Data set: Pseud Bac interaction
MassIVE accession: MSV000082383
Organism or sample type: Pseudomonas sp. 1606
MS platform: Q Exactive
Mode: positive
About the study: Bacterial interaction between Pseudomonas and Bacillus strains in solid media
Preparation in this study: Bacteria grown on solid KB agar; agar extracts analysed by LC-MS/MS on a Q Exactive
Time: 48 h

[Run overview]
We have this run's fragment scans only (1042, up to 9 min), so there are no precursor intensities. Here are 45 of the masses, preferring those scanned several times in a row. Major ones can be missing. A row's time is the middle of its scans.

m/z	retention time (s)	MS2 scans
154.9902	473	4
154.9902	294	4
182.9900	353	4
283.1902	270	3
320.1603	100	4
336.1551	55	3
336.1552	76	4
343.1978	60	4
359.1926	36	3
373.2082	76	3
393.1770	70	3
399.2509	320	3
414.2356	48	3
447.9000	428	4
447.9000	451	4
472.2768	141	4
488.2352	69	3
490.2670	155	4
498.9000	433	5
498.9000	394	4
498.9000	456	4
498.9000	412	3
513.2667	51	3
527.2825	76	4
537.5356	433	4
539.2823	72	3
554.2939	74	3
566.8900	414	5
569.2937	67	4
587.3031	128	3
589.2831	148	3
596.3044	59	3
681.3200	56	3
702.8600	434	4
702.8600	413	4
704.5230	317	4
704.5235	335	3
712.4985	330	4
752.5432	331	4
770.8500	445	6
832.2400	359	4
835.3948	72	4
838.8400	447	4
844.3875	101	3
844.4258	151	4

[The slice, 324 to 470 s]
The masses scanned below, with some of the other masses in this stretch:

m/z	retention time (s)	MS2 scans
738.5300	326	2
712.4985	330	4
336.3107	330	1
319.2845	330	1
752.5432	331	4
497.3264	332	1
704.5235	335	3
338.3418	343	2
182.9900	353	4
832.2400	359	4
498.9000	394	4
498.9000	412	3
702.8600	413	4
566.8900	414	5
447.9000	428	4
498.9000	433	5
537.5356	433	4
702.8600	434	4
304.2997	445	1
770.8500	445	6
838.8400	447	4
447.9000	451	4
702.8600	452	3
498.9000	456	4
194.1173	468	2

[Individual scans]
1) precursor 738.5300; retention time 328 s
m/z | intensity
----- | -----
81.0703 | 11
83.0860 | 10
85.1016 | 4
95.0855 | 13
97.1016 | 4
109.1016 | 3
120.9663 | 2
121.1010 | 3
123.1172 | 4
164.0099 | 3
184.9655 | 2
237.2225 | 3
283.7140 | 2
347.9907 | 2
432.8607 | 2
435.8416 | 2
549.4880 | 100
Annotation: Fragments are those of a phosphatidylglycerol (or its isomer BMP). Mass fits PG 32:1, C38H73O10P, as [M+NH4]+.
Annotated peaks: 549.4880: C35H65O4+ | 97.1016: C7H13+ | 95.0855: C7H11+ | 83.0860: C6H11+ | 81.0703: C6H9+

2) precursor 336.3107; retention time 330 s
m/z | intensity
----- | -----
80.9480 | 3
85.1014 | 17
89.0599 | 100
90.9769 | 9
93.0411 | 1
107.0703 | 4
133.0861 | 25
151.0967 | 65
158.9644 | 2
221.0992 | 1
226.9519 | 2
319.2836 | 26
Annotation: Likely Triethylene Glycol Monododecyl Ether, CCCCCCCCCCCCOCCOCCOCCO or a close isomer (C18H38O4, [M+NH4]+). Class: Organooxygen compounds.
Annotated peaks: 319.2836: C18H39O4+ loss of NH3 | 151.0967: C6H15O4+ loss of C12H27N | 85.1014: C6H13+

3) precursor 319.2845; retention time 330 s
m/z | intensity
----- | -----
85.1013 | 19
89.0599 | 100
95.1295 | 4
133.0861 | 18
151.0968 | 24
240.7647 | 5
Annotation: Comes out with scan 2, and together they fit one molecule, C18H38O4, as [M+NH4]+ there and [M+H]+ here. So this ion is probably C18H39O4+.
Annotated peaks: 151.0968: C6H15O4+ loss of C12H24 | 85.1013: C6H13+

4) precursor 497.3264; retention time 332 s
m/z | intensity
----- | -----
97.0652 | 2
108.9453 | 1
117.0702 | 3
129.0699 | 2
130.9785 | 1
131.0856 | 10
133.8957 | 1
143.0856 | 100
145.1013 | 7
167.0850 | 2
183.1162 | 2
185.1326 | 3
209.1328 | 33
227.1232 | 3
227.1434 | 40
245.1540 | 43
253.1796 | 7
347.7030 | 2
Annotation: Level 4: C31H45O5+.
Annotated peaks: 253.1796: C15H25O3+ | 245.1540: C16H21O2+ | 227.1434: C16H19O+ | 209.1328: C16H17+ | 145.1013: C11H13+ | 143.0856: C11H11+ | 131.0856: C10H11+

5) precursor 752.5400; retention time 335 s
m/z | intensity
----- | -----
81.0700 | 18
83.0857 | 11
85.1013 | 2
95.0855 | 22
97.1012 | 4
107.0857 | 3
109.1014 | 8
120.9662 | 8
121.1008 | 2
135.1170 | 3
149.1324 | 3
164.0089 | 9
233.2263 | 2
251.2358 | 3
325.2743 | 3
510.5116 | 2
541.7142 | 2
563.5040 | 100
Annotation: Ion formula probably C39H79NO10P+.
Annotated peaks: 563.5040: C36H67O4+ | 109.1014: C8H13+ | 97.1012: C7H13+ | 95.0855: C7H11+ | 83.0857: C6H11+ | 81.0700: C6H9+

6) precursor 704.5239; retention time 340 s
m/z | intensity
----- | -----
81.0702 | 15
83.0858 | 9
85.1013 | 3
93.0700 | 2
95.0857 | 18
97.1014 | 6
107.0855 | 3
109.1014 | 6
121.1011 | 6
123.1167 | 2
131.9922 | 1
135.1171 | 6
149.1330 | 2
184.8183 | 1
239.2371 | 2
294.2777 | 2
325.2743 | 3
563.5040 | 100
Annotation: Lipid: PE 33:1 (C38H74NO8P, [M+H]+).
Annotated peaks: 563.5040: C36H67O4+ loss of C2H8NO4P | 135.1171: C10H15+ | 121.1011: C9H13+ | 109.1014: C8H13+ | 97.1014: C7H13+ | 95.0857: C7H11+ | 83.0858: C6H11+ | 81.0702: C6H9+

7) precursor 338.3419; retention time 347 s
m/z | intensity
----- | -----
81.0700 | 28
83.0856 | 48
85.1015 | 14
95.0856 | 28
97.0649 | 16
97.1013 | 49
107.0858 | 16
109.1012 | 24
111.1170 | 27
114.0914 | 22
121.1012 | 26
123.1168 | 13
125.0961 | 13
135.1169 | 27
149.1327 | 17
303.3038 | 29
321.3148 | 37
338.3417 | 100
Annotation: The ion is C22H44NO+.
Annotated peaks: 338.3417: precursor | 321.3148: C22H41O+ loss of NH3 | 303.3038: C22H39+ loss of H2O + NH3 | 149.1327: C11H17+ | 135.1169: C10H15+ | 125.0961: C8H13O+ | 123.1168: C9H15+ | 121.1012: C9H13+ | 114.0914: C6H12NO+ | 111.1170: C8H15+ | 109.1012: C8H13+ | 107.0858: C8H11+ | 97.1013: C7H13+ | 97.0649: C6H9O+ | 95.0856: C7H11+ | 85.1015: C6H13+ | 83.0856: C6H11+ | 81.0700: C6H9+

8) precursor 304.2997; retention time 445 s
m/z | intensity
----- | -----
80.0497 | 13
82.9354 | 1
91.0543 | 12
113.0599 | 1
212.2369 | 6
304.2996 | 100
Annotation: The ion is C21H38N+.
Annotated peaks: 304.2996: precursor | 212.2369: C14H30N+ loss of C7H8 | 91.0543: C7H7+ | 80.0497: C5H6N+

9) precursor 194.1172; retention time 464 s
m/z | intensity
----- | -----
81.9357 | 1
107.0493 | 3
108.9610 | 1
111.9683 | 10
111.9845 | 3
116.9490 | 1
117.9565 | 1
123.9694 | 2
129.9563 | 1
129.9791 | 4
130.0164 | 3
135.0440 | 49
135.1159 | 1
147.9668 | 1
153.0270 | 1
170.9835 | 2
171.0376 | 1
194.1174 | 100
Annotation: The ion is C11H16NO2+.
Possible structures for C11H16NO2 [M]+ (probability): (4-carboxyphenyl)methyl-trimethylazanium, C[N+](C)(C)Cc1ccc(C(=O)O)cc1: 0.37 | other: 0.63
Annotated peaks: 194.1174: precursor | 135.0440: C8H7O2+ loss of C3H9N | 107.0493: C7H7O+ loss of C4H9NO

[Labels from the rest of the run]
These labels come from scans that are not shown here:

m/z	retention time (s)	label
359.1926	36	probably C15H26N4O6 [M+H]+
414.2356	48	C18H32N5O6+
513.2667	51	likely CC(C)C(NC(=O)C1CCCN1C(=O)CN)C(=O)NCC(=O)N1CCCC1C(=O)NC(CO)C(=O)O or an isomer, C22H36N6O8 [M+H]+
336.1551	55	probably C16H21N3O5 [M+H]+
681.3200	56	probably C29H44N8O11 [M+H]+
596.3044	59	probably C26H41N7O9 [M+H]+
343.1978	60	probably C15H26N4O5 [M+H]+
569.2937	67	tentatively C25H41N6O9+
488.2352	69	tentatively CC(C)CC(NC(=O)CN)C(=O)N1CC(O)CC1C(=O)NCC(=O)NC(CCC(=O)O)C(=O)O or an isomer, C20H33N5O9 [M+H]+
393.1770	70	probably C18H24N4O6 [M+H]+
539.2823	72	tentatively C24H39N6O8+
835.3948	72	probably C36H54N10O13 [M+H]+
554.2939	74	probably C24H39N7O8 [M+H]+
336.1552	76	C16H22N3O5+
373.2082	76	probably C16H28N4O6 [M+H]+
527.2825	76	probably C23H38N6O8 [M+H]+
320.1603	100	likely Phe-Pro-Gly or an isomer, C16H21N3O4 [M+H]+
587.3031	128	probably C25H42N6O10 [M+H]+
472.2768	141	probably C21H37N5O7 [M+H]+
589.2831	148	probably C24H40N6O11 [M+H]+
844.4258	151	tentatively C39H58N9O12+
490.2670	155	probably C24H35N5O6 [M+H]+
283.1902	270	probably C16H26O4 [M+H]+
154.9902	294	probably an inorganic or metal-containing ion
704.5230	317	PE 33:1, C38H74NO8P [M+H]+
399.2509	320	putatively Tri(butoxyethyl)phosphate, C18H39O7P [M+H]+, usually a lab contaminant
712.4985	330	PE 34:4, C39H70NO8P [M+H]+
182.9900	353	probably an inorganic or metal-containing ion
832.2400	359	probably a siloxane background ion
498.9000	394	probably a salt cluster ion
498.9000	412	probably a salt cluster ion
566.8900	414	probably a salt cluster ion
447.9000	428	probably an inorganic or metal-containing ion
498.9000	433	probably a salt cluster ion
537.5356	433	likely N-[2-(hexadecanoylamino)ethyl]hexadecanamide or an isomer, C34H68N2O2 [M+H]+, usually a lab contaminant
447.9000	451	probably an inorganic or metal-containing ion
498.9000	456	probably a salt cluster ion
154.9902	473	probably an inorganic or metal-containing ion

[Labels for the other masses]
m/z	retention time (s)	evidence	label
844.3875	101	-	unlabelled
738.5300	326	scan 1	PG 32:1 or its isomer BMP, C38H73O10P [M+NH4]+
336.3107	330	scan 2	likely Triethylene Glycol Monododecyl Ether or an isomer, C18H38O4 [M+NH4]+, usually a lab contaminant
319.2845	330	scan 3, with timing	probably [M+H]+ of the molecule that gives 336.3107 (likely Triethylene Glycol Monododecyl Ether or an isomer), usually a lab contaminant
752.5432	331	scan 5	tentatively C39H79NO10P+
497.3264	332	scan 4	C31H45O5+
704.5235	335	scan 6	PE 33:1, C38H74NO8P [M+H]+
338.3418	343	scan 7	C22H44NO+
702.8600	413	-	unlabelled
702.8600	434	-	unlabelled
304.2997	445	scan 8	C21H38N+
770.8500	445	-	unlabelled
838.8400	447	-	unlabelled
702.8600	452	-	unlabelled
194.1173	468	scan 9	C11H16NO2+

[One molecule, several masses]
- At 330 s, 2 masses probably come from one molecule, likely Triethylene Glycol Monododecyl Ether or an isomer (C18H38O4), usually a lab contaminant: 336.3107 [M+NH4]+ and 319.2845 [M+H]+.